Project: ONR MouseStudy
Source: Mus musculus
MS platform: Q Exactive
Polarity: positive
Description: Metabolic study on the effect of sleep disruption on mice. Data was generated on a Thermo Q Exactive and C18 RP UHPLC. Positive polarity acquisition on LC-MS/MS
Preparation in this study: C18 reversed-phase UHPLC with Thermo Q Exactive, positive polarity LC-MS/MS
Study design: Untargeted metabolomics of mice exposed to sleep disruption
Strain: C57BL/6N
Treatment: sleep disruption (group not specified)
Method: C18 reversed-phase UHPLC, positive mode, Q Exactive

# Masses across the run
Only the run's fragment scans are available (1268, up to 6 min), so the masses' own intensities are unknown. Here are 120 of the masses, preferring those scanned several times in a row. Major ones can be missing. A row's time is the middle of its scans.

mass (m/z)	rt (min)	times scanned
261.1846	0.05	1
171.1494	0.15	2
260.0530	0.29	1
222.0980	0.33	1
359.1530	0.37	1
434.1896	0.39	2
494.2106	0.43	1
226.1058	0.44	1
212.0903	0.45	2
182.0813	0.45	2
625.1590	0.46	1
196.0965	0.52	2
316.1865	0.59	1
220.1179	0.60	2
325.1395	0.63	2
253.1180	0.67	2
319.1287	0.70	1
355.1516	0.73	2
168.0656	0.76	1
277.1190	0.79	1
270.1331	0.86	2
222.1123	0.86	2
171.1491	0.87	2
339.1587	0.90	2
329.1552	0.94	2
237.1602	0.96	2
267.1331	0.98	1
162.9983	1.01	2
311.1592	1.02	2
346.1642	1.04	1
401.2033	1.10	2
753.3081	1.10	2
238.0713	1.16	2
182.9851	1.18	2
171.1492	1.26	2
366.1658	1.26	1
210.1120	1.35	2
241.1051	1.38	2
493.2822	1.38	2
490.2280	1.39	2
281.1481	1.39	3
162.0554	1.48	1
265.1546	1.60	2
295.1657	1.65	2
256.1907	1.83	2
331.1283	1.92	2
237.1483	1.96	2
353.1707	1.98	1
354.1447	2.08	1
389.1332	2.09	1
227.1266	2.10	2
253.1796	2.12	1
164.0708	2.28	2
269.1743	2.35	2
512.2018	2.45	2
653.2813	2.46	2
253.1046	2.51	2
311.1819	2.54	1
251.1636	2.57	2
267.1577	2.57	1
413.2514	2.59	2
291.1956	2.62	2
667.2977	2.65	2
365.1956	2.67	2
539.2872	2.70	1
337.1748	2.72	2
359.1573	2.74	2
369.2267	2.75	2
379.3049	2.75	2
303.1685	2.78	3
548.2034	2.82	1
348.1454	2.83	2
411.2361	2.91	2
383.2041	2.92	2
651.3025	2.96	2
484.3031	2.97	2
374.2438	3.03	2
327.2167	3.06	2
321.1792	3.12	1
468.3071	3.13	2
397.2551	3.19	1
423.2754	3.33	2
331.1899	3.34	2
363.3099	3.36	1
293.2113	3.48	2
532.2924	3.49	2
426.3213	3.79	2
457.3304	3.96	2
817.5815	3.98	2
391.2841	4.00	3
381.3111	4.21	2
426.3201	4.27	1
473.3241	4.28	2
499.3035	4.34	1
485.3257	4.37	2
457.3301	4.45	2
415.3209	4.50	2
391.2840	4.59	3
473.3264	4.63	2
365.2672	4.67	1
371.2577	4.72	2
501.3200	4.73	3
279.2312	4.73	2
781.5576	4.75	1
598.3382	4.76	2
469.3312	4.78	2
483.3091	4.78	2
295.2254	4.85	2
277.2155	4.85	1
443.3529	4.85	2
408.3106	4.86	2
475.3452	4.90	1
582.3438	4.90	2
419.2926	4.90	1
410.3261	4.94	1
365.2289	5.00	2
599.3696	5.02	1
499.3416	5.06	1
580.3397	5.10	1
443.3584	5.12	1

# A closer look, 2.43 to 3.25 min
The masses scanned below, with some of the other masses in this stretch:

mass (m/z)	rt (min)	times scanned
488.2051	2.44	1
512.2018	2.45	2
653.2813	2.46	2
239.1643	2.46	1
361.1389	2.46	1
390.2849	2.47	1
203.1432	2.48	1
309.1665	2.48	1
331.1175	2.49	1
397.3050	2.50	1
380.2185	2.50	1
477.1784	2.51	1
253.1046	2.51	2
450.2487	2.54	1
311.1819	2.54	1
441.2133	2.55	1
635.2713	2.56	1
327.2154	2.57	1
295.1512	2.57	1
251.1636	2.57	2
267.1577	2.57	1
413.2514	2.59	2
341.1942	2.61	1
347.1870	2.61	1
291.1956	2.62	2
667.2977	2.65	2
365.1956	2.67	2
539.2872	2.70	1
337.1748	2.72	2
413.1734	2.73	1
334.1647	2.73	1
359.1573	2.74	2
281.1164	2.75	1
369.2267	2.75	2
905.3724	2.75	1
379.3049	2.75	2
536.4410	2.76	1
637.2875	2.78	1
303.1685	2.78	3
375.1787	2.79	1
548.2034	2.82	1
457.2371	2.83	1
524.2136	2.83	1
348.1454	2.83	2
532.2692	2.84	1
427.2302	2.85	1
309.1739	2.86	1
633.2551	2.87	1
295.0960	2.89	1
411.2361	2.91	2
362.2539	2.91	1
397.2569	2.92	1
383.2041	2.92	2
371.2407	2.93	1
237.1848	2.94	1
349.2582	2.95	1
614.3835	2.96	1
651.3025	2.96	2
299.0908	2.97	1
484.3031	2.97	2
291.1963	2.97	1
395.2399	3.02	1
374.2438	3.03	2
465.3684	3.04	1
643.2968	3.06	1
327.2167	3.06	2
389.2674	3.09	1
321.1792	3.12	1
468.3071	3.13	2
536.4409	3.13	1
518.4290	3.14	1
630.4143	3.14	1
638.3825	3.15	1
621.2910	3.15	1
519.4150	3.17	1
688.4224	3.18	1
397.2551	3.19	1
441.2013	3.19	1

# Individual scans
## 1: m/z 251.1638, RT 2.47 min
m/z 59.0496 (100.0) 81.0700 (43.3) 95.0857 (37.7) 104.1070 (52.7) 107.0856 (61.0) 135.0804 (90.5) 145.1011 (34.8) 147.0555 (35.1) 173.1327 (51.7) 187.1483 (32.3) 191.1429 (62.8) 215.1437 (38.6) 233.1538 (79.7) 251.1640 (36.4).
Mass differences fit H2O to 233.1538, 2 H2O to 215.1437, C2H4O2 to 191.1429, CH2O2 + H2O to 187.1483. By mass alone: 173.1327 C13H17+, 145.1011 C11H13+, 107.0856 C8H11+, 104.1070 C5H14NO+, 95.0857 C7H11+, 81.0700 C6H9+, 59.0496 C3H7O+. Commonly read as 104.1070 (choline), though other structures fit. Formula: undetermined. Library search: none.

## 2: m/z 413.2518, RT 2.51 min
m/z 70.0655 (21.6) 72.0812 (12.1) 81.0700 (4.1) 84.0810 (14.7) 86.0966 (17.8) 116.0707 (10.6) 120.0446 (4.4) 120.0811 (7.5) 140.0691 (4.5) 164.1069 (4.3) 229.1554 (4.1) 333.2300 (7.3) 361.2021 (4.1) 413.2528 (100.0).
Tentative composition C23H33N4O3+. This scan alone may not settle the call.
Fragment ions:
- 70.0655 C4H8N+
- 72.0812 C4H10N+
- 81.0700 C6H9+
- 84.0810 C5H10N+
- 86.0966 C5H12N+
- 116.0707 C5H10NO2+
- 120.0446 C7H6NO+
- 120.0811 C8H10N+
- 140.0691 C5H8N4O+•
- 164.1069 C10H14NO+
- 229.1554 C11H21N2O3+
- 361.2021 C22H25N4O+
- 413.2528 C23H33N4O3+ precursor

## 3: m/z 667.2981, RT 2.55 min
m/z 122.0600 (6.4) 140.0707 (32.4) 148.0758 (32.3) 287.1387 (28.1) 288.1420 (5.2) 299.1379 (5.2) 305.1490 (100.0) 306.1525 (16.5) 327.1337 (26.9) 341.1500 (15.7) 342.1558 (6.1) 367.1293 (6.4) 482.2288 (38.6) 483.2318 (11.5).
C34H43N4O10+; most likely C34H42N4O10 as [M+H]+. No structure assigned.
Possible structures for C34H42N4O10 [M+H]+ (probability):
- COC(=O)C1C(=O)c2c([nH]c(CC3NC(=O)C(C)=C3CCO)c2C)C1c1[nH]c(CC2NC(=O)C(C(O)CO)=C2C)c(C)c1CCC(=O)O (in silico) (0.07)
- Cc1c(C=O)[nH]c(Cc2[nH]c3c(c2C)C(=O)C(C(=O)O)C3c2[nH]c(CC3NC(=O)C(C(O)CO)C3C)c(C)c2CCC(=O)O)c1CCO (in silico) (0.03)
- none of these (0.90)
Fragment ions:
- 122.0600 C7H8NO+
- 140.0707 C7H10NO2+
- 148.0758 C9H10NO+
- 287.1387 C16H19N2O3+
- 299.1379 C17H19N2O3+
- 305.1490 C16H21N2O4+
- 327.1337 C18H19N2O4+
- 341.1500 C19H21N2O4+
- 367.1293 C20H19N2O5+
- 482.2288 C26H32N3O6+

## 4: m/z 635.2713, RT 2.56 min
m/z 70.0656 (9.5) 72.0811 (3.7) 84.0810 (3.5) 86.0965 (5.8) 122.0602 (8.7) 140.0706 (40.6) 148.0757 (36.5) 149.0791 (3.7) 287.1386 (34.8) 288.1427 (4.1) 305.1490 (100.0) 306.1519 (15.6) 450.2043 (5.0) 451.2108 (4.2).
C33H39N4O9+; most likely C33H38N4O9 as [M+H]+. No structure assigned. This scan alone may not settle the call.
Fragment ions:
- 70.0656 C4H8N+
- 86.0965 C5H12N+
- 122.0602 C7H8NO+
- 140.0706 C7H10NO2+
- 148.0757 C9H10NO+
- 287.1386 C16H19N2O3+
- 305.1490 C16H21N2O4+

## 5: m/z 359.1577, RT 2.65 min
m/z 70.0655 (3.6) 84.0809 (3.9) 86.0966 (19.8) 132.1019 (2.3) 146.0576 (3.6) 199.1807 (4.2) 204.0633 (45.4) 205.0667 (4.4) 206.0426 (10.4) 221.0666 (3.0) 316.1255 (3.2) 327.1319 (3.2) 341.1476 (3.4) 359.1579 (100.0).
C17H24N2NaO5+; most likely C17H24N2O5 as [M+Na]+. No structure assigned.
Fragment ions:
- 70.0655 C4H8N+
- 84.0809 C5H10N+
- 86.0966 C5H12N+
- 132.1019 C6H14NO2+
- 146.0576 C7H9NNaO+
- 204.0633 C9H11NNaO3+
- 206.0426 C8H9NNaO4+
- 327.1319 C16H20N2NaO4+ (loss of CH4O)
- 341.1476 C17H22N2NaO4+ (loss of H2O)
- 359.1579 C17H24N2NaO5+ precursor

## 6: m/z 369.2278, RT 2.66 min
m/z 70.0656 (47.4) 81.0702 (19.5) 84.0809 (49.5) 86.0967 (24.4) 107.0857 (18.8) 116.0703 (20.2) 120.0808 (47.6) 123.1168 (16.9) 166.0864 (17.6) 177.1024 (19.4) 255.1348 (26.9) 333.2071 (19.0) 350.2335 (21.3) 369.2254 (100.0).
Mass differences fit 2 H2O to 333.2071. By mass alone: 123.1168 C9H15+, 120.0808 C8H10N+, 116.0703 C5H10NO2+, 107.0857 C8H11+, 86.0967 C5H12N+, 84.0809 C5H10N+, 81.0702 C6H9+, 70.0656 C4H8N+. Commonly read as 120.0808 (phenylalanine immonium), 86.0967 (leucine or isoleucine immonium), 84.0809 (lysine or pipecolate immonium), though other structures fit. Ranked ion formulas (unconfirmed): C21H29N4O2+, score 0.36. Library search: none.

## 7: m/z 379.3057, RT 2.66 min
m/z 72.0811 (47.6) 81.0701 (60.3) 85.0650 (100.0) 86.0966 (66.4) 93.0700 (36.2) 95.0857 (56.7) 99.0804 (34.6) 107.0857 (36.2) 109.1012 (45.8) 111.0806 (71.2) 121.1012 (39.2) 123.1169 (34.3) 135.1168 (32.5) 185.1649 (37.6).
By mass alone: 135.1168 C10H15+, 123.1169 C9H15+, 121.1012 C9H13+, 111.0806 C7H11O+, 109.1012 C8H13+, 107.0857 C8H11+, 95.0857 C7H11+, 93.0700 C7H9+, 86.0966 C5H12N+, 85.0650 C5H9O+, 81.0701 C6H9+, 72.0811 C4H10N+. Commonly read as 86.0966 (leucine or isoleucine immonium), though other structures fit. Ranked ion formulas (unconfirmed): C21H39N4O2+, score 0.22. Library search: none.

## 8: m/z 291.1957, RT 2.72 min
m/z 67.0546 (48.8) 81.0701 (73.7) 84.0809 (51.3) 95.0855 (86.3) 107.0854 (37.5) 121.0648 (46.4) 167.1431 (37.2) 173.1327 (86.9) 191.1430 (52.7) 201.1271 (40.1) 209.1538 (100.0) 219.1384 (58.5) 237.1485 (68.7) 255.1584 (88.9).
By mass alone: 173.1327 C13H17+, 107.0854 C8H11+, 95.0855 C7H11+, 84.0809 C5H10N+, 81.0701 C6H9+, 67.0546 C5H7+. Commonly read as 84.0809 (lysine or pipecolate immonium), though other structures fit. Formula: undetermined. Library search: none.

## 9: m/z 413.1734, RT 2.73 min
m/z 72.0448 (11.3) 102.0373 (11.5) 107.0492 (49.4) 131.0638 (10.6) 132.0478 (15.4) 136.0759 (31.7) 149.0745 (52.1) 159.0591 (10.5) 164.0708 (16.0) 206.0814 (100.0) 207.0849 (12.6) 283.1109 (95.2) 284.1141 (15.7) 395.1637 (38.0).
C19H29N2O6S+; most likely C19H28N2O6S as [M+H]+. No structure assigned.
Possible structures for C19H28N2O6S [M+H]+ (probability):
- CC(C)(CO)C(O)C(=O)NCCC(=O)NCCSC(=O)Cc1ccc(O)cc1 (in silico) (0.17)
- none of these (0.83)
Fragment ions:
- 72.0448 C3H6NO+
- 102.0373 C4H8NS+
- 107.0492 C7H7O+
- 131.0638 C5H11N2S+
- 132.0478 C5H10NOS+
- 136.0759 C8H10NO+
- 149.0745 C5H13N2OS+
- 159.0591 C6H11N2OS+
- 164.0708 C9H10NO2+
- 206.0814 C11H12NO3+
- 283.1109 C13H19N2O3S+
- 395.1637 C19H27N2O5S+ (loss of H2O)

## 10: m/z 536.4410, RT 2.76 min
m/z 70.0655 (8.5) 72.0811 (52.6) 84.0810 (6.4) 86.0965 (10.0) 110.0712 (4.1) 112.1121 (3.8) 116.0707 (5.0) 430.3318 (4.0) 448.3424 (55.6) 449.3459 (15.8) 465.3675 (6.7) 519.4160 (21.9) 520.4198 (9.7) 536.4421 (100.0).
C31H58N3O4+; most likely C31H57N3O4 as [M+H]+. No structure assigned.
Possible structures for C31H57N3O4 [M+H]+ (probability):
- CC(CCC(=O)NCCCNCCCCN)C1CCC2C3C(O)C(O)C4CC(O)CCC4(C)C3CCC12C (in silico) (0.09)
- Spermidine-CA, CC(CCC(=O)NCCCNCCCCN)C1CCC2C3C(O)CC4CC(O)CCC4(C)C3CC(O)C12C (in silico) (0.03)
- none of these (0.88)
Fragment ions:
- 70.0655 C4H8N+
- 72.0811 C4H10N+
- 84.0810 C5H10N+
- 86.0965 C5H12N+
- 110.0712 C5H8N3+
- 112.1121 C7H14N+
- 116.0707 C5H10NO2+
- 448.3424 C27H46NO4+ (loss of C4H12N2)
- 465.3675 C27H49N2O4+ (loss of C4H9N)
- 519.4160 C31H55N2O4+ (loss of NH3)
- 536.4421 C31H58N3O4+ precursor

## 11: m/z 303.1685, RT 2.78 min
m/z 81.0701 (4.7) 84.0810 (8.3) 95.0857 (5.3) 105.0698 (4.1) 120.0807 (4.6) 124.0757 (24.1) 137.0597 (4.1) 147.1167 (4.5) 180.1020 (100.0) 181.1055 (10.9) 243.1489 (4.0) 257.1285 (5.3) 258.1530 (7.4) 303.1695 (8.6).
Tentative composition C17H23N2O3+.
Fragment ions:
- 81.0701 C6H9+
- 84.0810 C5H10N+
- 95.0857 C7H11+
- 105.0698 C8H9+
- 120.0807 C8H10N+
- 124.0757 C7H10NO+
- 137.0597 C8H9O2+
- 147.1167 C11H15+
- 180.1020 C10H14NO2+
- 243.1489 C15H19N2O+ (loss of C2H4O2)
- 257.1285 C15H17N2O2+ (loss of C2H6O)
- 303.1695 C17H23N2O3+ precursor

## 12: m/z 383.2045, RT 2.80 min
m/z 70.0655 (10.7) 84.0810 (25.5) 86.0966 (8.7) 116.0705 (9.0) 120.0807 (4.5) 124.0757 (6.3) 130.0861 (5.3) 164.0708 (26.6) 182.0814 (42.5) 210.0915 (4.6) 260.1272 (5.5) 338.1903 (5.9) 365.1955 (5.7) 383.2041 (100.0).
Mass differences fit H2O to 365.1955. By mass alone: 120.0807 C8H10N+, 116.0705 C5H10NO2+, 86.0966 C5H12N+, 84.0810 C5H10N+, 70.0655 C4H8N+. Commonly read as 86.0966 (leucine or isoleucine immonium), 84.0810 (lysine or pipecolate immonium), 70.0655 (proline immonium), though other structures fit. Formula: undetermined. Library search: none.

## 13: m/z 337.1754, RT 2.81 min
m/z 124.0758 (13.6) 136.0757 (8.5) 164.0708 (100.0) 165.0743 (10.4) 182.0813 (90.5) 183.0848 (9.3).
Comes out with scan 5, and together they fit one molecule, C17H24N2O5, as [M+Na]+ there and [M+H]+ here. So this ion is probably C17H25N2O5+.
Fragment ions:
- 124.0758 C7H10NO+
- 136.0757 C8H10NO+
- 164.0708 C9H10NO2+
- 182.0813 C9H12NO3+

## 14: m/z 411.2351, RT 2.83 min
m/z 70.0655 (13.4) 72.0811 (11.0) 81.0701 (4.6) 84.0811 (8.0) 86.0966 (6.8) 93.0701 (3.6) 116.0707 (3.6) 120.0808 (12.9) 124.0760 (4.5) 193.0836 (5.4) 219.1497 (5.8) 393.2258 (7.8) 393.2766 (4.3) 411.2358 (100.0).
Mass differences fit H2O to 393.2258. By mass alone: 124.0760 C7H10NO+, 120.0808 C8H10N+, 116.0707 C5H10NO2+, 93.0701 C7H9+, 86.0966 C5H12N+, 84.0811 C5H10N+, 81.0701 C6H9+, 72.0811 C4H10N+, 70.0655 C4H8N+. Commonly read as 120.0808 (phenylalanine immonium), 86.0966 (leucine or isoleucine immonium), 84.0811 (lysine or pipecolate immonium), though other structures fit. Formula: undetermined. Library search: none.

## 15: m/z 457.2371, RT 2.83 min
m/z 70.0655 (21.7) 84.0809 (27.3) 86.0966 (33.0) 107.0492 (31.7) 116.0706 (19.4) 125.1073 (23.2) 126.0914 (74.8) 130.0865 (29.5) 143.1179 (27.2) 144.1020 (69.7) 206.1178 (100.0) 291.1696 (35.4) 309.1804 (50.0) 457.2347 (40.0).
By mass alone: 144.1020 C7H14NO2+, 130.0865 C6H12NO2+, 125.1073 C7H13N2+, 116.0706 C5H10NO2+, 86.0966 C5H12N+, 84.0809 C5H10N+, 70.0655 C4H8N+. Commonly read as 86.0966 (leucine or isoleucine immonium), 84.0809 (lysine or pipecolate immonium), 70.0655 (proline immonium), though other structures fit. Ranked ion formulas (unconfirmed): C22H37N2O6S+, score 0.11. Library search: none.

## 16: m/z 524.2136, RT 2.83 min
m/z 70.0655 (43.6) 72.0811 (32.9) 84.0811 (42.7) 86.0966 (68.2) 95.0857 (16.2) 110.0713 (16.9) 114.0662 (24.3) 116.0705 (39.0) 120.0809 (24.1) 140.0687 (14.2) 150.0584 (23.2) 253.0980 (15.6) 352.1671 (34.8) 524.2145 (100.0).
By mass alone: 120.0809 C8H10N+, 116.0705 C5H10NO2+, 95.0857 C7H11+, 86.0966 C5H12N+, 84.0811 C5H10N+, 72.0811 C4H10N+, 70.0655 C4H8N+. Commonly read as 120.0809 (phenylalanine immonium), 86.0966 (leucine or isoleucine immonium), 84.0811 (lysine or pipecolate immonium), though other structures fit. Formula: undetermined. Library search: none.

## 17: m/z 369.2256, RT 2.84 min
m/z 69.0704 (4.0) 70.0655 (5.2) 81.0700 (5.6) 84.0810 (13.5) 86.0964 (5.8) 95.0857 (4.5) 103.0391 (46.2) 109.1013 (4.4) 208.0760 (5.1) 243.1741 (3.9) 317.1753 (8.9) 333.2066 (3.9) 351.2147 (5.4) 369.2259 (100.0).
Mass differences fit H2O to 351.2147. By mass alone: 109.1013 C8H13+, 103.0391 C4H7O3+, 95.0857 C7H11+, 86.0964 C5H12N+, 84.0810 C5H10N+, 81.0700 C6H9+, 70.0655 C4H8N+, 69.0704 C5H9+. Commonly read as 84.0810 (lysine or pipecolate immonium), though other structures fit. Formula: undetermined. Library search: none.

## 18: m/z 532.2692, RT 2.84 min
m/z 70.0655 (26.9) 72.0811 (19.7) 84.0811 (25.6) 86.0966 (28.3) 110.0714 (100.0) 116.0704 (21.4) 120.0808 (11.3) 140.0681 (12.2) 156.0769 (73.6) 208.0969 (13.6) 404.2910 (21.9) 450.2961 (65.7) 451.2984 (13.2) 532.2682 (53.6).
By mass alone: 120.0808 C8H10N+, 116.0704 C5H10NO2+, 86.0966 C5H12N+, 84.0811 C5H10N+, 72.0811 C4H10N+, 70.0655 C4H8N+. Commonly read as 86.0966 (leucine or isoleucine immonium), 84.0811 (lysine or pipecolate immonium), 70.0655 (proline immonium), though other structures fit. Ranked ion formulas (unconfirmed): C24H42N3O8S+, score 0.47; C24H44N3O6P2+, score 0.09. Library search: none.

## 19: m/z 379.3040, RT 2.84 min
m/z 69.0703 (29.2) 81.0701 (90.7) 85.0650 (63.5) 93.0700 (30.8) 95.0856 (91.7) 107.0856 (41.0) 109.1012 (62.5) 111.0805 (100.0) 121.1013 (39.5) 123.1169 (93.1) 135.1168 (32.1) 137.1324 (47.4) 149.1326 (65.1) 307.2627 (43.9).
By mass alone: 149.1326 C11H17+, 137.1324 C10H17+, 135.1168 C10H15+, 123.1169 C9H15+, 121.1013 C9H13+, 111.0805 C7H11O+, 109.1012 C8H13+, 107.0856 C8H11+, 95.0856 C7H11+, 93.0700 C7H9+, 85.0650 C5H9O+, 81.0701 C6H9+, 69.0703 C5H9+. Formula: undetermined. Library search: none.

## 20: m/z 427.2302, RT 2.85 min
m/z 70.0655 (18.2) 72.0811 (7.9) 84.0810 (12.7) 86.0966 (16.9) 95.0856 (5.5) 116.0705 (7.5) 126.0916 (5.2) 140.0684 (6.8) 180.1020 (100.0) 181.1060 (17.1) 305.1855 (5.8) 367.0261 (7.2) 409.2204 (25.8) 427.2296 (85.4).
Mass differences fit H2O to 409.2204. By mass alone: 126.0916 C7H12NO+, 116.0705 C5H10NO2+, 95.0856 C7H11+, 86.0966 C5H12N+, 84.0810 C5H10N+, 72.0811 C4H10N+, 70.0655 C4H8N+. Commonly read as 86.0966 (leucine or isoleucine immonium), 70.0655 (proline immonium), though other structures fit. Formula: undetermined. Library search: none.

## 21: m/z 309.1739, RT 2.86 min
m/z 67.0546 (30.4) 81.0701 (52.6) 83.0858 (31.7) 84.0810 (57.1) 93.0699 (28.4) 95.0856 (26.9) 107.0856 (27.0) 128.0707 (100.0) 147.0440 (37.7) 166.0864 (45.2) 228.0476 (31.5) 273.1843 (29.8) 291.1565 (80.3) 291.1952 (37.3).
By mass alone: 107.0856 C8H11+, 95.0856 C7H11+, 93.0699 C7H9+, 84.0810 C5H10N+, 83.0858 C6H11+, 81.0701 C6H9+, 67.0546 C5H7+. Commonly read as 84.0810 (lysine or pipecolate immonium), though other structures fit. Formula: undetermined. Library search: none.

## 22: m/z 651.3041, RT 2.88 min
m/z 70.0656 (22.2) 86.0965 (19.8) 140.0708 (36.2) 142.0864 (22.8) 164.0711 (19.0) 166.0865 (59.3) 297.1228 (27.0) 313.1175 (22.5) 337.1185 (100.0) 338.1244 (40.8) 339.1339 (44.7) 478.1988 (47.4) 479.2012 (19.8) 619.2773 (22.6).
C34H43N4O9+; most likely C34H42N4O9 as [M+H]+. No structure assigned.
Fragment ions:
- 70.0656 C4H8N+
- 86.0965 C5H12N+
- 140.0708 C7H10NO2+
- 142.0864 C7H12NO2+
- 164.0711 C9H10NO2+
- 166.0865 C9H12NO2+
- 297.1228 C17H17N2O3+
- 313.1175 C17H17N2O4+
- 337.1185 C19H17N2O4+
- 339.1339 C19H19N2O4+
- 619.2773 C33H39N4O8+ (loss of CH4O)

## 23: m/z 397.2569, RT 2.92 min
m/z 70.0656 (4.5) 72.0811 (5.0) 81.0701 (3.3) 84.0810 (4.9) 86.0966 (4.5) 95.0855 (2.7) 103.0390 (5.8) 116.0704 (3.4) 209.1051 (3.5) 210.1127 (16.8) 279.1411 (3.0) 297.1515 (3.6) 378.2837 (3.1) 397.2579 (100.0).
By mass alone: 116.0704 C5H10NO2+, 103.0390 C4H7O3+, 95.0855 C7H11+, 86.0966 C5H12N+, 84.0810 C5H10N+, 81.0701 C6H9+, 72.0811 C4H10N+, 70.0656 C4H8N+. Commonly read as 86.0966 (leucine or isoleucine immonium), 84.0810 (lysine or pipecolate immonium), 70.0656 (proline immonium), though other structures fit. Formula: undetermined. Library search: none.

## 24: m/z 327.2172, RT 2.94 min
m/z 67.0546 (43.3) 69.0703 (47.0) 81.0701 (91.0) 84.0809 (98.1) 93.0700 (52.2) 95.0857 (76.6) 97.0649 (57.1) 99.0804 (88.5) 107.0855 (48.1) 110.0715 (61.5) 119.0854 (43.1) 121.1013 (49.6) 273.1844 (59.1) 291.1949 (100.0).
By mass alone: 121.1013 C9H13+, 119.0854 C9H11+, 107.0855 C8H11+, 97.0649 C6H9O+, 95.0857 C7H11+, 93.0700 C7H9+, 84.0809 C5H10N+, 81.0701 C6H9+, 69.0703 C5H9+, 67.0546 C5H7+. Commonly read as 84.0809 (lysine or pipecolate immonium), though other structures fit. Formula: undetermined. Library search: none.

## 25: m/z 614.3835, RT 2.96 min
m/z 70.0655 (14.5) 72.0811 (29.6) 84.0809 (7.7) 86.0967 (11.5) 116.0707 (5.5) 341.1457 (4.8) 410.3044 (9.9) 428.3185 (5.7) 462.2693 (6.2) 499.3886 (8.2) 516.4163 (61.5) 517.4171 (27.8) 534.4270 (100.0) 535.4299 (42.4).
Mass differences fit SO3 to 534.4270. By mass alone: 116.0707 C5H10NO2+, 86.0967 C5H12N+, 84.0809 C5H10N+, 72.0811 C4H10N+, 70.0655 C4H8N+. Formula: undetermined. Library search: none.

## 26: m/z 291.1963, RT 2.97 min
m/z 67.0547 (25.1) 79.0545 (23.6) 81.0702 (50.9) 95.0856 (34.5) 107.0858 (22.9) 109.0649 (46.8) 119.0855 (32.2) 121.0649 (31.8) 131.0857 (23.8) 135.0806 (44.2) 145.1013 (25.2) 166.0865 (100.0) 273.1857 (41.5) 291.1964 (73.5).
Mass differences fit H2O to 273.1857. By mass alone: 145.1013 C11H13+, 135.0806 C9H11O+, 131.0857 C10H11+, 119.0855 C9H11+, 107.0858 C8H11+, 95.0856 C7H11+, 81.0702 C6H9+, 79.0545 C6H7+, 67.0547 C5H7+. Formula: undetermined. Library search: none.

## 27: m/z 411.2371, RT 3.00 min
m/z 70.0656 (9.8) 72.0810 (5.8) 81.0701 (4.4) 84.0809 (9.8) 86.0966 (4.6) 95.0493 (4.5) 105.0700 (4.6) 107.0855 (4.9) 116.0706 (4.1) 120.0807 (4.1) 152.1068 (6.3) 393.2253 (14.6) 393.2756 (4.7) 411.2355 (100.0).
By mass alone: 120.0807 C8H10N+, 116.0706 C5H10NO2+, 107.0855 C8H11+, 105.0700 C8H9+, 95.0493 C6H7O+, 86.0966 C5H12N+, 84.0809 C5H10N+, 81.0701 C6H9+, 72.0810 C4H10N+, 70.0656 C4H8N+. Commonly read as 120.0807 (phenylalanine immonium), 86.0966 (leucine or isoleucine immonium), 84.0809 (lysine or pipecolate immonium), though other structures fit. Formula: undetermined. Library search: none.

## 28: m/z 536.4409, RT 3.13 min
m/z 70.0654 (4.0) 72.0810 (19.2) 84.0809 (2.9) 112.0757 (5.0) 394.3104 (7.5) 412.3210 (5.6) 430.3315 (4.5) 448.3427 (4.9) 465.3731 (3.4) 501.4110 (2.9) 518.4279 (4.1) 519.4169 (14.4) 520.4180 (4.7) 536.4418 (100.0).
The ion is C31H58N3O4+.
Fragment ions:
- 70.0654 C4H8N+
- 72.0810 C4H10N+
- 84.0809 C5H10N+
- 112.0757 C6H10NO+
- 448.3427 C27H46NO4+ (loss of C4H12N2)
- 519.4169 C31H55N2O4+ (loss of NH3)
- 536.4418 C31H58N3O4+ precursor

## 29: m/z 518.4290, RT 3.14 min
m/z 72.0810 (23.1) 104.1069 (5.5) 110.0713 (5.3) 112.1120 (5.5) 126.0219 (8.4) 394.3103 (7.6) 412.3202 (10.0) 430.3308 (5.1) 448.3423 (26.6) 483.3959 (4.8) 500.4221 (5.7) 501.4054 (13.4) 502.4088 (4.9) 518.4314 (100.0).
Tentative composition C31H56N3O3+.
Fragment ions:
- 72.0810 C4H10N+
- 104.1069 C5H14NO+
- 110.0713 C5H8N3+
- 112.1120 C7H14N+
- 430.3308 C27H44NO3+ (loss of C4H12N2)
- 483.3959 C31H51N2O2+ (loss of H2O + NH3)
- 500.4221 C31H54N3O2+ (loss of H2O)
- 501.4054 C31H53N2O3+ (loss of NH3)
- 518.4314 C31H56N3O3+ precursor

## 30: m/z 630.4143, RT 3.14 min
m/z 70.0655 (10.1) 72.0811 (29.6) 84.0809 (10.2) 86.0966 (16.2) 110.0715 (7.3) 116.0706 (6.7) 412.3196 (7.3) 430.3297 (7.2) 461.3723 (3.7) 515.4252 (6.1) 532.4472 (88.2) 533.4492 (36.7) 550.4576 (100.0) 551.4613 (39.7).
Mass differences fit SO3 to 550.4576. By mass alone: 116.0706 C5H10NO2+, 86.0966 C5H12N+, 84.0809 C5H10N+, 72.0811 C4H10N+, 70.0655 C4H8N+. Commonly read as 86.0966 (leucine or isoleucine immonium), though other structures fit. Formula: undetermined. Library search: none.

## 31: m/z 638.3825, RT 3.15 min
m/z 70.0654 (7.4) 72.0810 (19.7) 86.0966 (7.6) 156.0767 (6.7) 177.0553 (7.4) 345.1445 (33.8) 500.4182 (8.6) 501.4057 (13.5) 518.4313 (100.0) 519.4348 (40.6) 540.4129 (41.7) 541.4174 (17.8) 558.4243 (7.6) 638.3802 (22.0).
C31H57N3NaO7S+; most likely C31H57N3O7S as [M+Na]+. No structure assigned. Another ion of the same compound would help confirm this.
Fragment ions:
- 70.0654 C4H8N+
- 72.0810 C4H10N+
- 86.0966 C5H12N+
- 156.0767 C6H10N3O2+
- 177.0553 C10H9O3+
- 500.4182 C29H55N3NaO2+
- 501.4057 C28H57N2O3S+
- 518.4313 C29H57N3NaO3+
- 540.4129 C31H55N3NaO3+ (loss of H2O4S)
- 558.4243 C31H57N3NaO4+ (loss of SO3)
- 638.3802 C31H57N3NaO7S+ precursor

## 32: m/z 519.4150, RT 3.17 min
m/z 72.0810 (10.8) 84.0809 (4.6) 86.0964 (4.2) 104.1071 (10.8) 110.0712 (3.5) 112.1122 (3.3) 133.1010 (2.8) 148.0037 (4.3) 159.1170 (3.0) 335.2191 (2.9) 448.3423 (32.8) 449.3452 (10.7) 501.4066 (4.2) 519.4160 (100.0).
The ion is C31H55N2O4+. Another ion of the same compound would help confirm this.
Fragment ions:
- 72.0810 C4H10N+
- 84.0809 C5H10N+
- 86.0964 C5H12N+
- 104.1071 C5H14NO+
- 112.1122 C7H14N+
- 133.1010 C10H13+
- 159.1170 C12H15+
- 448.3423 C27H46NO4+ (loss of C4H9N)
- 501.4066 C31H53N2O3+ (loss of H2O)
- 519.4160 C31H55N2O4+ precursor

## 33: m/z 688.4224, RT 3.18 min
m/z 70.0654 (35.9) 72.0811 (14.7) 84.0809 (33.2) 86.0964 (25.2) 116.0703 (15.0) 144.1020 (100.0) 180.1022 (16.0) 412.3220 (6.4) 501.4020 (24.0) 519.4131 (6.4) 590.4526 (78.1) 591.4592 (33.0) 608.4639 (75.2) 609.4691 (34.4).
Mass differences fit SO3 to 608.4639. By mass alone: 144.1020 C7H14NO2+, 116.0703 C5H10NO2+, 86.0964 C5H12N+, 84.0809 C5H10N+, 72.0811 C4H10N+, 70.0654 C4H8N+. Commonly read as 86.0964 (leucine or isoleucine immonium), 84.0809 (lysine or pipecolate immonium), 70.0654 (proline immonium), though other structures fit. Formula: undetermined. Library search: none.

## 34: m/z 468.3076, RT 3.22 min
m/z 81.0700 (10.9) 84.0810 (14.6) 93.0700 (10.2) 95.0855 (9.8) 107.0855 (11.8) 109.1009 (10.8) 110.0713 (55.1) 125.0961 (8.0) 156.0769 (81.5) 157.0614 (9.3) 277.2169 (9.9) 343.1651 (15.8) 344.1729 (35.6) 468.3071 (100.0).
C24H42N3O6+; most likely C24H41N3O6 as [M+H]+. No structure assigned. This scan alone may not settle the call.
Possible structures for C24H41N3O6 [M+H]+ (probability):
- CCCCCCCCC1OOC(CCCCCCCC(=O)NC(Cc2cnc[nH]2)C(=O)O)O1 (in silico) (0.10)
- none of these (0.90)
Fragment ions:
- 81.0700 C6H9+
- 84.0810 C5H10N+
- 93.0700 C7H9+
- 95.0855 C7H11+
- 107.0855 C8H11+
- 109.1009 C8H13+
- 110.0713 C5H8N3+
- 125.0961 C8H13O+
- 156.0769 C6H10N3O2+
- 157.0614 C6H9N2O3+
- 277.2169 C18H29O2+
- 468.3071 C24H42N3O6+ precursor

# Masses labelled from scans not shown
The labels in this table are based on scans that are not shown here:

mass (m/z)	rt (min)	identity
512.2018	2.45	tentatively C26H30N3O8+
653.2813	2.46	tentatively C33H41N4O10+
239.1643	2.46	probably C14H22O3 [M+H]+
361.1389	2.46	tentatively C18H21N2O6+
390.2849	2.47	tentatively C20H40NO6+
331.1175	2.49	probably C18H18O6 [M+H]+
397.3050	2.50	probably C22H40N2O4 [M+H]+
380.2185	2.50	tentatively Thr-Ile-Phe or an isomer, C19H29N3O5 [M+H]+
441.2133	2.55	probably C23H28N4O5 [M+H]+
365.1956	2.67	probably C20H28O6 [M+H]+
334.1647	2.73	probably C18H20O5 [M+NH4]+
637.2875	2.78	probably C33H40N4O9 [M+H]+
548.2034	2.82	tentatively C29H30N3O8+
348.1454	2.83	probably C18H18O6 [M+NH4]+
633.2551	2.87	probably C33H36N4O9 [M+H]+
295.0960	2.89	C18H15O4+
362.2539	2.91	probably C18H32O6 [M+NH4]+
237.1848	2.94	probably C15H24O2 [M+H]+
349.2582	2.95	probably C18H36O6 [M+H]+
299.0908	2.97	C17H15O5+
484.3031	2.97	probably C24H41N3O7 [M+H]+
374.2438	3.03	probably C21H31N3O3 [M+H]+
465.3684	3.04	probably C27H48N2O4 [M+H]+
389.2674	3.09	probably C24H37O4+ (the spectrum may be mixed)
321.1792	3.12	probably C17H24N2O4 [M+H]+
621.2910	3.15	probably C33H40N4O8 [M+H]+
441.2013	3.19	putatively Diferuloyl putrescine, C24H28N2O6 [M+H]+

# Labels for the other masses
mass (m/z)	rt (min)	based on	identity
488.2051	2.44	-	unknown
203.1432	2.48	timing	probably [M+H-2H2O]+ of the molecule that gives 239.1643 (C14H22O3)
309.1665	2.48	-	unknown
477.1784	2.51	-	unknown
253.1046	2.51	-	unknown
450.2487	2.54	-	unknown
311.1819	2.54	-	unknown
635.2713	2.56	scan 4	probably C33H38N4O9 [M+H]+
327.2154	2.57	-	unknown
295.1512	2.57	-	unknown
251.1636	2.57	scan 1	unknown
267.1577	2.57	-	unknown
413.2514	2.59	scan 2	tentatively C23H33N4O3+
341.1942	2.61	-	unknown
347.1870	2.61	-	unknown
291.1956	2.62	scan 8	unknown
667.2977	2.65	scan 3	probably C34H42N4O10 [M+H]+
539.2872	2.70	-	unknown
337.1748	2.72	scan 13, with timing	probably [M+H]+ of the molecule that gives 359.1573 (C17H24N2O5)
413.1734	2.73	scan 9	probably C19H28N2O6S [M+H]+
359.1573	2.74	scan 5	probably C17H24N2O5 [M+Na]+
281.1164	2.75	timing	probably [M+H-2H2O]+ of the molecule that gives 334.1647 (C18H20O5)
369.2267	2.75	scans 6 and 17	unknown
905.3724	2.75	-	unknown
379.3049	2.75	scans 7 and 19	unknown
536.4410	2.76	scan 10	probably C31H57N3O4 [M+H]+
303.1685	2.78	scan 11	tentatively C17H23N2O3+
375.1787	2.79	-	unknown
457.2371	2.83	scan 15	unknown
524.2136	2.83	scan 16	unknown
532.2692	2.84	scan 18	unknown
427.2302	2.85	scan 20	unknown
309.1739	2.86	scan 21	unknown
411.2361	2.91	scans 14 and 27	unknown
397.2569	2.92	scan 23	unknown
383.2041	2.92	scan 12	unknown
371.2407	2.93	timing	probably [M+Na]+ of the molecule that gives 349.2582 (C18H36O6)
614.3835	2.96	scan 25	unknown
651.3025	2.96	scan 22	probably C34H42N4O9 [M+H]+
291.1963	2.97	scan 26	unknown
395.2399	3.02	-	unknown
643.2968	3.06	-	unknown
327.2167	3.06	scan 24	unknown
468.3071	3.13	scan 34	probably C24H41N3O6 [M+H]+
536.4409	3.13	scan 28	C31H58N3O4+
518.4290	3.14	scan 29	tentatively C31H56N3O3+
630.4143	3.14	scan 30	unknown
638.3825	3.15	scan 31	probably C31H57N3O7S [M+Na]+
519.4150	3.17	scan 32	probably C31H55N2O4+
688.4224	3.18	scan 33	unknown
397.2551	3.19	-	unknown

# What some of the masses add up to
- At 2.46 min, 2 masses probably come from one molecule, C14H22O3: 239.1643 [M+H]+ and 203.1432 [M+H-2H2O]+.
- At 2.73 min, 2 masses probably come from one molecule, C18H20O5: 334.1647 [M+NH4]+ and 281.1164 [M+H-2H2O]+.
- At 2.74 min, 2 masses probably come from one molecule, C17H24N2O5: 359.1573 [M+Na]+ and 337.1748 [M+H]+.
- At 2.95 min, 2 masses probably come from one molecule, C18H36O6: 349.2582 [M+H]+ and 371.2407 [M+Na]+.